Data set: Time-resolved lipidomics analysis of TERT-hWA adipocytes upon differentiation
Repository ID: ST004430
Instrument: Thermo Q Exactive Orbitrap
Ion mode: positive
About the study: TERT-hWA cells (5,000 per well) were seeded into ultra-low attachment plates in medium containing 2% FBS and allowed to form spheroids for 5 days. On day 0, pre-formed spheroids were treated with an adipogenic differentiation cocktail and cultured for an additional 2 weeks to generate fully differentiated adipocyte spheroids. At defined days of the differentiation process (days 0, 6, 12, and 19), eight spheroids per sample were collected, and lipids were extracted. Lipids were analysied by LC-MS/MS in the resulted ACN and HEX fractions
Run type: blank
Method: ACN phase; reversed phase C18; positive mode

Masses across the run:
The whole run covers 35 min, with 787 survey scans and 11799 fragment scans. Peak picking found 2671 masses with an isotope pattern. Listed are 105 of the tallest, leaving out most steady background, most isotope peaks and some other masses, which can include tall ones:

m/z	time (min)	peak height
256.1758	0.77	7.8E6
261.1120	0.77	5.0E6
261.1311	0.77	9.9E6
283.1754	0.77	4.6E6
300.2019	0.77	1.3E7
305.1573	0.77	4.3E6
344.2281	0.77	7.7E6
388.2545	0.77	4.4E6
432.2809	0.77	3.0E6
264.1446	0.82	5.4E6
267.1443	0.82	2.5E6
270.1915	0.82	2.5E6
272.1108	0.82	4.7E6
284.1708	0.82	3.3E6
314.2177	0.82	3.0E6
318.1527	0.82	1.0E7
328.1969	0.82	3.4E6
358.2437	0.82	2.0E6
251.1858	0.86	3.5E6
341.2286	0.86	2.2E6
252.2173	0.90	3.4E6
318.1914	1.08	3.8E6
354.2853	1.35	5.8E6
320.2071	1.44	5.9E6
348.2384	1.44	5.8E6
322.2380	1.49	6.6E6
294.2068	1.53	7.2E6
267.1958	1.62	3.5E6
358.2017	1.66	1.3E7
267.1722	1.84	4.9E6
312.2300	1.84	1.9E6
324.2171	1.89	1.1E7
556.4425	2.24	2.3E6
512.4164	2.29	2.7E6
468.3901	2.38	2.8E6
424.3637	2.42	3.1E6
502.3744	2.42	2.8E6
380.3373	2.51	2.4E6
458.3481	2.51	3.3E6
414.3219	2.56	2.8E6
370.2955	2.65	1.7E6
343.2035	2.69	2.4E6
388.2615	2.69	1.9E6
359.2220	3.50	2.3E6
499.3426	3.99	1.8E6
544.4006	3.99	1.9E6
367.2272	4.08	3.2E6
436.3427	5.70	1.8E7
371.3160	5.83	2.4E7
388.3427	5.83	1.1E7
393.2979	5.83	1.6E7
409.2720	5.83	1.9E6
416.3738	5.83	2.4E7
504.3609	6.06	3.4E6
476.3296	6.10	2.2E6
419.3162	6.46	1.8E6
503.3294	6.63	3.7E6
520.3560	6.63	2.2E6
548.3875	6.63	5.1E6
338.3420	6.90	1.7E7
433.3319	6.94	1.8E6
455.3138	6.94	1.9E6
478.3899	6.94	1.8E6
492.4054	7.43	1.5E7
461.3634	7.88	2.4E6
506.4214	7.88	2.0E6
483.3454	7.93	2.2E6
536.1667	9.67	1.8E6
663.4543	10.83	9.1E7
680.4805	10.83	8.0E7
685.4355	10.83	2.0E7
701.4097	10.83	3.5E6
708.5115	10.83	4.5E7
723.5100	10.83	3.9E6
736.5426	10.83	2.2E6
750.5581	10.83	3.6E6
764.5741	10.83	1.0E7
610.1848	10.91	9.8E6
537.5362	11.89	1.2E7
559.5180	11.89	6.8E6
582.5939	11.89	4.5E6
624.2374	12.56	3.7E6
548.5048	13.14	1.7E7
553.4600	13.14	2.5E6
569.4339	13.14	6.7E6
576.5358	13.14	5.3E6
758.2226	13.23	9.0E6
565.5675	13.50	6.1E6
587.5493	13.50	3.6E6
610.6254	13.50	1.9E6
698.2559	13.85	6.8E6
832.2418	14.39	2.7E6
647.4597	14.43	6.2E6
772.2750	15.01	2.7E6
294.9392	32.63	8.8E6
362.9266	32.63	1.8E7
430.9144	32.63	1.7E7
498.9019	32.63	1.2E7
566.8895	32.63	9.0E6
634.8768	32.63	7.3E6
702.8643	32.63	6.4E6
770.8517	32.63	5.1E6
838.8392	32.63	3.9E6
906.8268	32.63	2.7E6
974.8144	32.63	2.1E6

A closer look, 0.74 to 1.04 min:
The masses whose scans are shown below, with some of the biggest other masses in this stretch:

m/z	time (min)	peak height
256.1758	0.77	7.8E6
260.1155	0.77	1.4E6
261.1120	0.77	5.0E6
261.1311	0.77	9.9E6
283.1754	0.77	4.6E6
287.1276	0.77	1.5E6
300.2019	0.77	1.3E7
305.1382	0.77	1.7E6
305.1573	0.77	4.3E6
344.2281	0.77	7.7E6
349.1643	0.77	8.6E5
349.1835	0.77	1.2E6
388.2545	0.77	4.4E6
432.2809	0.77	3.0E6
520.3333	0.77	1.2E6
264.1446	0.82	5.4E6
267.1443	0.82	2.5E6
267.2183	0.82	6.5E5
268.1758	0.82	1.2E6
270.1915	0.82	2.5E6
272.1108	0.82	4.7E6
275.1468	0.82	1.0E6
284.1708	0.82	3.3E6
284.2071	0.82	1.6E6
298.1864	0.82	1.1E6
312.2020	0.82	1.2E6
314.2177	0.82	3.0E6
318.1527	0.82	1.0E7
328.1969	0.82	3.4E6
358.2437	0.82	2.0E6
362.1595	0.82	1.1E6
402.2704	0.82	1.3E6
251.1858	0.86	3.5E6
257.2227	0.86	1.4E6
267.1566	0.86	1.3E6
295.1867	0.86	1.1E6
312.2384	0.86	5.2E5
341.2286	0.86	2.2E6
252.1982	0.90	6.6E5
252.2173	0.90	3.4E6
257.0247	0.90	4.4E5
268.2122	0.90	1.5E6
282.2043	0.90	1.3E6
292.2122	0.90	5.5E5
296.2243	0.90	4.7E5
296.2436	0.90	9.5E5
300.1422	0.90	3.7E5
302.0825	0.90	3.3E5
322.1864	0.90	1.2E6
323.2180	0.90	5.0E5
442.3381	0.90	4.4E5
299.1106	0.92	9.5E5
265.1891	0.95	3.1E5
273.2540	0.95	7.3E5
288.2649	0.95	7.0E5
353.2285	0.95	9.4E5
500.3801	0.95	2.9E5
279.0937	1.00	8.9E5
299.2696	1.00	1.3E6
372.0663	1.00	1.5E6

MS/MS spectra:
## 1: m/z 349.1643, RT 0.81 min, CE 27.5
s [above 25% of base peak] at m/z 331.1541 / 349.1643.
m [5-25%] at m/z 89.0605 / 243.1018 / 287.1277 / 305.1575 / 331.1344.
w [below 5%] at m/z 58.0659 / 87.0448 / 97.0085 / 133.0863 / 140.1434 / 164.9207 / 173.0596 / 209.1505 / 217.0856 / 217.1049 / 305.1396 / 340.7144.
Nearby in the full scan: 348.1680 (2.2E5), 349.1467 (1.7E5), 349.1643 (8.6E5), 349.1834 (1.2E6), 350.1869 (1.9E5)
Mass differences fit H2O to 331.1541. By mass alone: 140.1434 C9H18N+, 133.0863 C6H13O3+. The spectrum may be mixed.

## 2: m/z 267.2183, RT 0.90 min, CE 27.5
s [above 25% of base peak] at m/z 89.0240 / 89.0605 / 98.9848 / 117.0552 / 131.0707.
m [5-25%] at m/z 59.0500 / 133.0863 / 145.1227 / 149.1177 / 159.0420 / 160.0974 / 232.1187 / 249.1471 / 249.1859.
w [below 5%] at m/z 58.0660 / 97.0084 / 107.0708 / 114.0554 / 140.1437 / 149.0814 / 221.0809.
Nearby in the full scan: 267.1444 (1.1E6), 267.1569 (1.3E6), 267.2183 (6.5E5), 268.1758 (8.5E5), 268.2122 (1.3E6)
By mass alone: 149.1177 C7H17O3+. The spectrum may be mixed.

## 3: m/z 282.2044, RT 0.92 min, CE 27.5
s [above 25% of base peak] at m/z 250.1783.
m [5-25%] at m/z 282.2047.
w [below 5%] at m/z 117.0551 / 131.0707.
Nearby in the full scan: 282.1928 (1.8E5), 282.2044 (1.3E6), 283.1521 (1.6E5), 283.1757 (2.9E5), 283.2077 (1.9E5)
Mass differences fit CH4O to 250.1783. Ranked ion formulas (unconfirmed): C14H29NNaO3+ 0.16.

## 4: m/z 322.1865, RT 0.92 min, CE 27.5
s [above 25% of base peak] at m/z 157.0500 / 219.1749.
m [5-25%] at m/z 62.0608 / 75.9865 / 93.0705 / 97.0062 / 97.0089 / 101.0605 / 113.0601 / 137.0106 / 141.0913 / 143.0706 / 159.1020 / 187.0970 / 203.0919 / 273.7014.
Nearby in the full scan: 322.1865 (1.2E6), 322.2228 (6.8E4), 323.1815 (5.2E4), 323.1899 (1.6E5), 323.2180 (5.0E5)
Ion formula probably C14H28NO7+. The call may need more than this one scan.
Peak assignments: 203.0919: C9H15O5+; 187.0970: C9H15O4+; 159.1020: C8H15O3+; 157.0500: C7H9O4+; 143.0706: C7H11O3+; 141.0913: C8H13O2+; 113.0601: C6H9O2+; 101.0605: C5H9O2+; 93.0705: C7H9+

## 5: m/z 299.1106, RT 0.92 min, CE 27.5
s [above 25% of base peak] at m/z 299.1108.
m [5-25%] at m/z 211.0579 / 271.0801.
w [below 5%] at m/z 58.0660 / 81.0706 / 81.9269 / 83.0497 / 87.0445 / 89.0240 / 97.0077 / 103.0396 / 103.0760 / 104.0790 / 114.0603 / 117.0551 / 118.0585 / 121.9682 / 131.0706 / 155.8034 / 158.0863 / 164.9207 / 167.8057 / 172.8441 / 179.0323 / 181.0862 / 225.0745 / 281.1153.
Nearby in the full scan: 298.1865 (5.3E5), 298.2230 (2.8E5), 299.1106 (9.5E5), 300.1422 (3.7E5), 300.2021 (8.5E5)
Tentatively Triethyl citrate, CCOC(=O)CC(O)(CC(=O)OCC)C(=O)OCC (C12H20O7, [M+Na]+).
Peak assignments: 299.1108: C12H20NaO7+ (precursor); 271.0801: C10H16NaO7+; 225.0745: C9H14NaO5+; 211.0579: C8H12NaO5+; 181.0862: C10H13O3+; 179.0323: C7H8NaO4+; 131.0706: C6H11O3+; 117.0551: C5H9O3+; 103.0760: C5H11O2+; 103.0396: C4H7O3+; 89.0240: C3H5O3+; 87.0445: C4H7O2+; 83.0497: C5H7O+; 81.0706: C6H9+
Candidates for C12H20O7 [M+Na]+, with the chance of each: Triethyl citrate, CCOC(=O)CC(O)(CC(=O)OCC)C(=O)OCC (61%); not listed (39%)

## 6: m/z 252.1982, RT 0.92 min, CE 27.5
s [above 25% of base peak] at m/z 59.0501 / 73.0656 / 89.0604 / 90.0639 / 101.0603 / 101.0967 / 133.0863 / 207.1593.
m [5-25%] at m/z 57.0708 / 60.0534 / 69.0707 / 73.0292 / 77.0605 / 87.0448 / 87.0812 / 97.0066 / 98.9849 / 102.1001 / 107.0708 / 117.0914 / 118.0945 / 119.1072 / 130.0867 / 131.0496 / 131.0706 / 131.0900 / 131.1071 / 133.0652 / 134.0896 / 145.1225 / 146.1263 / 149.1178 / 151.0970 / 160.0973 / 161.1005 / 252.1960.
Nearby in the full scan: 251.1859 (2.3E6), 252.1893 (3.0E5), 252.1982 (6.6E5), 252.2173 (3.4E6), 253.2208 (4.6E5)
Ion formula probably C15H26NO2+. The spectrum may be mixed.
Peak assignments: 252.1960: C15H26NO2+ (precursor); 145.1225: C8H17O2+; 133.0652: C9H9O+; 131.1071: C7H15O2+; 131.0496: C9H7O+; 130.0867: C6H12NO2+; 119.1072: C6H15O2+; 117.0914: C6H13O2+; 101.0967: C6H13O+; 101.0603: C5H9O2+; 87.0812: C5H11O+; 87.0448: C4H7O2+; 77.0605: C3H9O2+; 73.0656: C4H9O+; 73.0292: C3H5O2+; 69.0707: C5H9+; 59.0501: C3H7O+; 57.0708: C4H9+

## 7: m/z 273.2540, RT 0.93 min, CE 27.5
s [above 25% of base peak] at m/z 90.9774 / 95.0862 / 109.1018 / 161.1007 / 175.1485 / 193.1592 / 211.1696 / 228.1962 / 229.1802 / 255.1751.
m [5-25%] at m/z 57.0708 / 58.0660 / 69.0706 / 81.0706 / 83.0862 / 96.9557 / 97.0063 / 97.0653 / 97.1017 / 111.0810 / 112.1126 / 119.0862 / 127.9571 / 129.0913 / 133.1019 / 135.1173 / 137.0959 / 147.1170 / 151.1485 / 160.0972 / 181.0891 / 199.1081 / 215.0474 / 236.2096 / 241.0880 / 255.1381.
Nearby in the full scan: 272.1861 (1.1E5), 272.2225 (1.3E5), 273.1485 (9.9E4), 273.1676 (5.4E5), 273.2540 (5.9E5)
Ion formula probably C15H33N2O2+. The call may need more than this one scan. The spectrum may be mixed.

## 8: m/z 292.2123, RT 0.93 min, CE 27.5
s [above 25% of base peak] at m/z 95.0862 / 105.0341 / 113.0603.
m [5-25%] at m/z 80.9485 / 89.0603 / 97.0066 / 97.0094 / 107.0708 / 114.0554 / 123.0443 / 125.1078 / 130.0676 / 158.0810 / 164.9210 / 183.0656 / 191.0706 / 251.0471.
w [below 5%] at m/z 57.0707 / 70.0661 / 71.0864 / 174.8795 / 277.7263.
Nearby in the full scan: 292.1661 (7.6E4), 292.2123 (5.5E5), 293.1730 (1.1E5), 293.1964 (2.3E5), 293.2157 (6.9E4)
Ion formula probably C14H30NO5+.
Peak assignments: 158.0810: C7H12NO3+; 123.0443: C7H7O2+; 114.0554: C5H8NO2+; 113.0603: C6H9O2+; 107.0708: C4H11O3+; 105.0341: C7H5O+; 95.0862: C7H11+; 89.0603: C4H9O2+; 71.0864: C5H11+; 70.0661: C4H8N+; 57.0707: C4H9+

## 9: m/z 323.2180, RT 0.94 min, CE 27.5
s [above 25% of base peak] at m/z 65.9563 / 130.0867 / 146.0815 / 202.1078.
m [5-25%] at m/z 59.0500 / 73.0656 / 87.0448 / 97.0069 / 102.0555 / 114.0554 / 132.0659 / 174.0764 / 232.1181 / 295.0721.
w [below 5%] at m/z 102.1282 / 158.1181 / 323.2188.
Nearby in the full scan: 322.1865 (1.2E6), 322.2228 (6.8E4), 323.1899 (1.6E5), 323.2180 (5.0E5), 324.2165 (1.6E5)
Ion formula probably C14H31N2O6+. This ion alone may not settle the call.

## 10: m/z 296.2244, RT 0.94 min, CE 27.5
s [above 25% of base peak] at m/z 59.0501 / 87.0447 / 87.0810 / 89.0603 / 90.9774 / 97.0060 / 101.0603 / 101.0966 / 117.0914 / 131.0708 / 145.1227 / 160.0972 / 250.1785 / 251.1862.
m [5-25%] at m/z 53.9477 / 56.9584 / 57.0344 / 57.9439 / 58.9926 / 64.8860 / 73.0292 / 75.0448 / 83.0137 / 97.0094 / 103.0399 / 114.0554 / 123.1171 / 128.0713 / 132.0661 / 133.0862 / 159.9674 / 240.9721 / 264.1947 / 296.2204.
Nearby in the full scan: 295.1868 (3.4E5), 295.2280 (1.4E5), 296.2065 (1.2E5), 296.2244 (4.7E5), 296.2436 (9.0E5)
By mass alone: 132.0661 C5H10NO3+, 131.0708 C6H11O3+, 128.0713 C6H10NO2+, 117.0914 C6H13O2+, 114.0554 C5H8NO2+, 101.0966 C6H13O+, 101.0603 C5H9O2+, 89.0603 C4H9O2+, 87.0810 C5H11O+, 87.0447 C4H7O2+. Commonly read as 89.0603 (polyethylene glycol unit), though other structures fit. The spectrum may be mixed.

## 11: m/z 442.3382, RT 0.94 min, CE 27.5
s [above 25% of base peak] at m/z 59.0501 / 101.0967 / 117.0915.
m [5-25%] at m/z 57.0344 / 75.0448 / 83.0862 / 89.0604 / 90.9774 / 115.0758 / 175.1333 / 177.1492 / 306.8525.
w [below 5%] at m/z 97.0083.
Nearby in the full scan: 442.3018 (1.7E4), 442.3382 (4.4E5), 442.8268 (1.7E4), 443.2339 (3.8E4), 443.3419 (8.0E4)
Likely PPG (7), CC(O)COC(C)COC(C)COC(C)COC(C)COC(C)COC(C)CO (C21H44O8, [M+NH4]+). Class: Organooxygen compounds.
Peak assignments: 177.1492: C9H21O3+; 175.1333: C9H19O3+; 117.0915: C6H13O2+; 115.0758: C6H11O2+; 101.0967: C6H13O+; 89.0604: C4H9O2+ from *COC(C)CO; 83.0862: C6H11+; 75.0448: C3H7O2+; 59.0501: C3H7O+; 57.0344: C3H5O+
Candidates for C21H44O8 [M+NH4]+, with the chance of each: PPG (7), CC(O)COC(C)COC(C)COC(C)COC(C)COC(C)COC(C)CO (81%); CC(O)COCC(C)OCC(C)OCC(C)OCC(C)OCC(C)OCC(C)O (3%); not listed (16%)

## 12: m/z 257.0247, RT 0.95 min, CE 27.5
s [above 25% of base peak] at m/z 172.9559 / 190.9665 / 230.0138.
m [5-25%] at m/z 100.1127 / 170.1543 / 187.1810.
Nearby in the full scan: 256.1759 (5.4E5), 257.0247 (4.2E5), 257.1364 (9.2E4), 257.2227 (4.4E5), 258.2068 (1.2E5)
Mass differences fit HCN to 230.0138. The spectrum may be mixed.

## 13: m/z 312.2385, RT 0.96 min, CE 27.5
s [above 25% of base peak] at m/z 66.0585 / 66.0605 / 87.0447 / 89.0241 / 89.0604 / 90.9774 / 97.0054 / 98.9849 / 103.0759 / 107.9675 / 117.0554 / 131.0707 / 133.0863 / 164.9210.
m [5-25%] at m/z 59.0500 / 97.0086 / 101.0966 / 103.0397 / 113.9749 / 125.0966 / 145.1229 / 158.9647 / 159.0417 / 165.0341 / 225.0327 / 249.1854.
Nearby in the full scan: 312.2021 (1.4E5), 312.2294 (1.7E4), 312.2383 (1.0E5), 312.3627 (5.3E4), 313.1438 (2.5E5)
C14H34NO6+; most likely C14H30O6 as [M+NH4]+. No structure assigned. The spectrum may be mixed.
Peak assignments: 145.1229: C8H17O2+; 133.0863: C6H13O3+; 131.0707: C6H11O3+; 125.0966: C8H13O+; 117.0554: C5H9O3+; 103.0759: C5H11O2+; 103.0397: C4H7O3+; 101.0966: C6H13O+; 89.0604: C4H9O2+; 89.0241: C3H5O3+; 87.0447: C4H7O2+; 59.0500: C3H7O+
Candidates for C14H30O6 [M+NH4]+, with the chance of each: 2-[2-[2-[2-(2-butoxyethoxy)ethoxy]ethoxy]ethoxy]ethanol, CCCCOCCOCCOCCOCCOCCO (44%); not listed (56%)

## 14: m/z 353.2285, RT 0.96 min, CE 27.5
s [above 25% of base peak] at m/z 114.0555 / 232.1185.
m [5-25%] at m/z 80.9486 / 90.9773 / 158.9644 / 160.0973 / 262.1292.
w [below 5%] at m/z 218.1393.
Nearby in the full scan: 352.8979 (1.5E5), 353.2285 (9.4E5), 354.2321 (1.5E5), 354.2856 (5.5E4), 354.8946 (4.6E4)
Ion formula probably C15H33N2O7+. This ion alone may not settle the call. Much of the strong signal is not assigned to this ion.

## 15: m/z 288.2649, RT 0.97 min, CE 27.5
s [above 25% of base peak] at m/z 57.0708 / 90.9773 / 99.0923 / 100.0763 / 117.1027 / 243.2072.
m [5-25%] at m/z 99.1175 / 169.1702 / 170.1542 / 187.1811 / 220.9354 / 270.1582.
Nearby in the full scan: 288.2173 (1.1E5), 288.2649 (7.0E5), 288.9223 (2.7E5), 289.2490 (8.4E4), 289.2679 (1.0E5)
Mass differences fit C2H7N to 243.2072. Ranked ion formulas (unconfirmed): C15H34N3O2+ 0.76. The first would be C15H33N3O2 as [M+H]+. Under C15H34N3O2+: assigned ions: 243.2072 C13H27N2O2+, 187.1811 C10H23N2O+, 170.1542 C10H20NO+, 169.1702 C10H21N2+, 117.1027 C5H13N2O+, 100.0763 C5H10NO+, 99.1175 C7H15+, 99.0923 C5H11N2+, 57.0708 C4H9+.

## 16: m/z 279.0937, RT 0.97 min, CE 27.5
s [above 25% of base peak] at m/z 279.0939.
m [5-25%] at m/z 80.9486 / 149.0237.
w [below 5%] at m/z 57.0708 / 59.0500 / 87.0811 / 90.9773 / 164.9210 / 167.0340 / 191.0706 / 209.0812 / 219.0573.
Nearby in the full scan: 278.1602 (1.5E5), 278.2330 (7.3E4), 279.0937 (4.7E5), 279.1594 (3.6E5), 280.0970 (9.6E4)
Ion formula C18H16OP+; adduct and structure open. A better scan would help confirm this. The spectrum may be mixed.

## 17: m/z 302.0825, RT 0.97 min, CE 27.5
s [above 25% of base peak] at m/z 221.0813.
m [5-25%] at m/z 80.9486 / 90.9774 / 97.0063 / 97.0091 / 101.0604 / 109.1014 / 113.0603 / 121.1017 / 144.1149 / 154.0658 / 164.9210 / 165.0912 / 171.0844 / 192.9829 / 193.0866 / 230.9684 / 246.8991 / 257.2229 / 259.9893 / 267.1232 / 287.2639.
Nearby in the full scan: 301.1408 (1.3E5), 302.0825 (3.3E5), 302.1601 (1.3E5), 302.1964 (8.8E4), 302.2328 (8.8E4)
By mass alone: 154.0658 C11H8N+, 121.1017 C9H13+, 113.0603 C6H9O2+, 109.1014 C8H13+, 101.0604 C5H9O2+. Ranked ion formulas (unconfirmed): C10H21ClNO5S+ 0.16. The spectrum may be mixed.

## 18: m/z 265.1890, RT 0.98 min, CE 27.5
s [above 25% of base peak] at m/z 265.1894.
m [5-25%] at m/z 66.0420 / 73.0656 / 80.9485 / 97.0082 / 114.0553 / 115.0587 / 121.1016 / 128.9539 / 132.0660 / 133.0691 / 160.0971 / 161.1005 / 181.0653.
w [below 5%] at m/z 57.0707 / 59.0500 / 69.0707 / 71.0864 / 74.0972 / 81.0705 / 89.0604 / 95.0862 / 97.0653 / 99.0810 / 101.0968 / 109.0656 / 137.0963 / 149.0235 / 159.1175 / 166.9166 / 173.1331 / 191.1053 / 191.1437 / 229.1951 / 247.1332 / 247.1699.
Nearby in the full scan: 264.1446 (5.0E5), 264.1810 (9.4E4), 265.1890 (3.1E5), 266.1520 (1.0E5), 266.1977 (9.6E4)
By mass alone: 160.0971 C7H14NO3+, 132.0660 C5H10NO3+, 114.0553 C5H8NO2+, 101.0968 C6H13O+, 99.0810 C6H11O+, 97.0653 C6H9O+, 95.0862 C7H11+, 89.0604 C4H9O2+, 81.0705 C6H9+.

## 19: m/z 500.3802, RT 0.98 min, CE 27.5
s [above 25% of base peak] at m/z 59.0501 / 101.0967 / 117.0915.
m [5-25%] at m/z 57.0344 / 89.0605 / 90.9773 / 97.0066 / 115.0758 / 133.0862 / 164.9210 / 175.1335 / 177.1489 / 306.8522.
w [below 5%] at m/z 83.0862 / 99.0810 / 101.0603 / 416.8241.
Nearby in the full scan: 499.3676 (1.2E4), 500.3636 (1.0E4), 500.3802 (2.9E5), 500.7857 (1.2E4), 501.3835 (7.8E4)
Tentatively PPG (8), CC(O)COC(C)COC(C)COC(C)COC(C)COC(C)COC(C)COC(C)CO (C24H50O9, [M+NH4]+). Class: Organooxygen compounds.
Peak assignments: 177.1489: C9H21O3+; 175.1335: C9H19O3+; 133.0862: C6H13O3+; 117.0915: C6H13O2+; 115.0758: C6H11O2+; 101.0967: C6H13O+; 101.0603: C5H9O2+; 99.0810: C6H11O+; 89.0605: C4H9O2+; 83.0862: C6H11+; 59.0501: C3H7O+; 57.0344: C3H5O+
Candidates for C24H50O9 [M+NH4]+, with the chance of each: PPG (8), CC(O)COC(C)COC(C)COC(C)COC(C)COC(C)COC(C)COC(C)CO (68%); CC(O)COC(C)COC(C)COC(C)COCC(C)OCC(C)OCC(C)OCC(C)O (6%); not listed (26%)

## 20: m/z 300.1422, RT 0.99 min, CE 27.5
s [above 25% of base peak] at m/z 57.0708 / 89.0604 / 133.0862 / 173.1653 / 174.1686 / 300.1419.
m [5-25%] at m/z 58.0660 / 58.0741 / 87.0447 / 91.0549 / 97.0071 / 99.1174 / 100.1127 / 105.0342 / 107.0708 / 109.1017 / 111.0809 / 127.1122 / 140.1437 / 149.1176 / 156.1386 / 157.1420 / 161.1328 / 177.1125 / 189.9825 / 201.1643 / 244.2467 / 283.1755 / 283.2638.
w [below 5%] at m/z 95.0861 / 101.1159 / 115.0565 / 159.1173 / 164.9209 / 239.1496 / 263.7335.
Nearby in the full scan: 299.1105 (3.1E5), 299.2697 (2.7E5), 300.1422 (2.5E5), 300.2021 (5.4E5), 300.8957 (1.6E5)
Ion formula probably C12H23NNaO6+. This ion alone may not settle the call. The spectrum may be mixed.
Peak assignments: 300.1419: C12H23NNaO6+ (precursor); 177.1125: C8H17O4+; 161.1328: C12H17+; 159.1173: C12H15+; 156.1386: C9H18NO+; 149.1176: C7H17O3+; 140.1437: C9H18N+; 133.0862: C6H13O3+; 127.1122: C8H15O+; 111.0809: C7H11O+; 109.1017: C8H13+; 107.0708: C4H11O3+; 105.0342: C7H5O+; 100.1127: C6H14N+; 99.1174: C7H15+; 95.0861: C7H11+; 91.0549: C7H7+; 89.0604: C4H9O2+; 87.0447: C4H7O2+; 58.0660: C3H8N+; 57.0708: C4H9+

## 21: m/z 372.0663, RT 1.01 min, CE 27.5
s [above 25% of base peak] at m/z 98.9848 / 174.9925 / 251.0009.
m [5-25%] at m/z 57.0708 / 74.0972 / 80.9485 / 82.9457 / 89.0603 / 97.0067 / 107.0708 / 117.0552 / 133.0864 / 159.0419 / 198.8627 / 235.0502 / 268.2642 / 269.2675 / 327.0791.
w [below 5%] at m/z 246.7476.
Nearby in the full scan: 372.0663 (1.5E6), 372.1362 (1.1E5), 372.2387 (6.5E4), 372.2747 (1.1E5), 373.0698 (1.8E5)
By mass alone: 133.0864 C6H13O3+, 117.0552 C5H9O3+, 107.0708 C4H11O3+, 89.0603 C4H9O2+.

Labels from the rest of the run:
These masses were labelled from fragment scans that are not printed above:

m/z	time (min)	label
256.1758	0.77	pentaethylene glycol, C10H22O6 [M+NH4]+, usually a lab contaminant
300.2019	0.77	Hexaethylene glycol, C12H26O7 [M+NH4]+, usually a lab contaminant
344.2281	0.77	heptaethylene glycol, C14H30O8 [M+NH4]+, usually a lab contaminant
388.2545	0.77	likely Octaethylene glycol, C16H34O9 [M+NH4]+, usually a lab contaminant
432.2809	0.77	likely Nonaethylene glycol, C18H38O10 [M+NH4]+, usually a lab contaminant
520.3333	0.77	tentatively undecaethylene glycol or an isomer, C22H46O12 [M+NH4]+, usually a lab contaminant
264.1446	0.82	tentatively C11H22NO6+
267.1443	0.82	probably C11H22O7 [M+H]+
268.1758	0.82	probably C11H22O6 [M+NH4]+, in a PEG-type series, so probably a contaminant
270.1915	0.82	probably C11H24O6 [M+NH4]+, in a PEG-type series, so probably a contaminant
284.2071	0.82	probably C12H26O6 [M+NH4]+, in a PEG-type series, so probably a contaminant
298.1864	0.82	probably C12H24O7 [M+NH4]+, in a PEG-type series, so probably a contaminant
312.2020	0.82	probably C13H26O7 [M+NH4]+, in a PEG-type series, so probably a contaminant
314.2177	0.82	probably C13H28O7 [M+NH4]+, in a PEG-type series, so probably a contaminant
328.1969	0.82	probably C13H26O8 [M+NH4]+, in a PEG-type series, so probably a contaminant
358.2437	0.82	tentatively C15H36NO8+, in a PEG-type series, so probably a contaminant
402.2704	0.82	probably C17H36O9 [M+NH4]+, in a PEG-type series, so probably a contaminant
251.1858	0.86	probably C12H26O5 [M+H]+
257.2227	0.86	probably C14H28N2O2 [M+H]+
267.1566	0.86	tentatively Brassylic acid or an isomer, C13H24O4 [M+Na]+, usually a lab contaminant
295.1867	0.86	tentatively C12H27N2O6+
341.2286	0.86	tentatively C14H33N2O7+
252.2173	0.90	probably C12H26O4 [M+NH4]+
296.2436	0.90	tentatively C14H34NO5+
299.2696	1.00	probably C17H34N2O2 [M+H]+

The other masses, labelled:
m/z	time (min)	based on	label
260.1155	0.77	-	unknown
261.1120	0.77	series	probably a PEG-type polymer or detergent, one of a series 44.026 Da apart in neutral mass
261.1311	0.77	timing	probably [M+Na]+ of the molecule that gives 256.1758 (pentaethylene glycol), usually a lab contaminant
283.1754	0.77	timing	probably [M+H]+ of the molecule that gives 300.2019 (Hexaethylene glycol), usually a lab contaminant
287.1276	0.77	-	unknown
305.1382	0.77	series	probably a PEG-type polymer or detergent, one of a series 44.026 Da apart in neutral mass
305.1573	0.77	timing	probably [M+Na]+ of the molecule that gives 300.2019 (Hexaethylene glycol), usually a lab contaminant
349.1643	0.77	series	probably a PEG-type polymer or detergent, one of a series 44.026 Da apart in neutral mass
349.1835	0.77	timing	probably [M+Na]+ of the molecule that gives 344.2281 (heptaethylene glycol), usually a lab contaminant
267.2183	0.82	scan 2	unknown
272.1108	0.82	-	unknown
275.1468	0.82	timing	probably [M+Na]+ of the molecule that gives 270.1915 (C11H24O6), in a PEG-type series, so probably a contaminant
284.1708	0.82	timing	probably [M+NH4]+ of the molecule that gives 267.1443 (C11H22O7)
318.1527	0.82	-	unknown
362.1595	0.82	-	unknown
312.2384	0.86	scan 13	probably C14H30O6 [M+NH4]+ (the spectrum may be mixed), in a PEG-type series, so probably a contaminant
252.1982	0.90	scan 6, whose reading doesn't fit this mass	unknown
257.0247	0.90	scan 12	unknown
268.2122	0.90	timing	probably [M+NH4]+ of the molecule that gives 251.1858 (C12H26O5)
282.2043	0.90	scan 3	unknown
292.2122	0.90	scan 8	tentatively C14H30NO5+
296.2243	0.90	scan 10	unknown
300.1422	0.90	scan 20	tentatively C12H23NNaO6+ (the spectrum may be mixed)
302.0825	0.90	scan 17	unknown
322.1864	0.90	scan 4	tentatively C14H28NO7+
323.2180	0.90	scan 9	tentatively C14H31N2O6+
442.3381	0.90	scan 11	likely PPG (7), C21H44O8 [M+NH4]+, usually a lab contaminant
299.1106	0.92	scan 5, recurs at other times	tentatively Triethyl citrate, C12H20O7 [M+Na]+, usually a lab contaminant (perhaps background, or a peak's tail)
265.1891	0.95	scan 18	unknown
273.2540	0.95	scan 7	tentatively C15H33N2O2+ (the spectrum may be mixed)
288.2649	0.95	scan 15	unknown
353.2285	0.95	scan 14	tentatively C15H33N2O7+ (the spectrum may be mixed)
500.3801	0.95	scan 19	tentatively PPG (8), C24H50O9 [M+NH4]+, usually a lab contaminant
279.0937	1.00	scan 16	probably C18H16OP+ (the spectrum may be mixed)
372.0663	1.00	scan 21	unknown

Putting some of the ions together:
- At 0.77 min, 3 masses probably come from one molecule, Hexaethylene glycol (C12H26O7), usually a lab contaminant: 300.2019 [M+NH4]+, 283.1754 [M+H]+ and 305.1573 [M+Na]+.
- At 0.77 min, 2 masses probably come from one molecule, pentaethylene glycol (C10H22O6), usually a lab contaminant: 256.1758 [M+NH4]+ and 261.1311 [M+Na]+.
- At 0.77 min, 2 masses probably come from one molecule, heptaethylene glycol (C14H30O8), usually a lab contaminant: 344.2281 [M+NH4]+ and 349.1835 [M+Na]+.
- At 0.82 min, 2 masses probably come from one molecule, C11H24O6, in a PEG-type series, so probably a contaminant: 270.1915 [M+NH4]+ and 275.1468 [M+Na]+.
- At 0.82 min, 2 masses probably come from one molecule, C11H22O7: 267.1443 [M+H]+ and 284.1708 [M+NH4]+.
- At 0.86 min, 2 masses probably come from one molecule, C12H26O5: 251.1858 [M+H]+ and 268.2122 [M+NH4]+.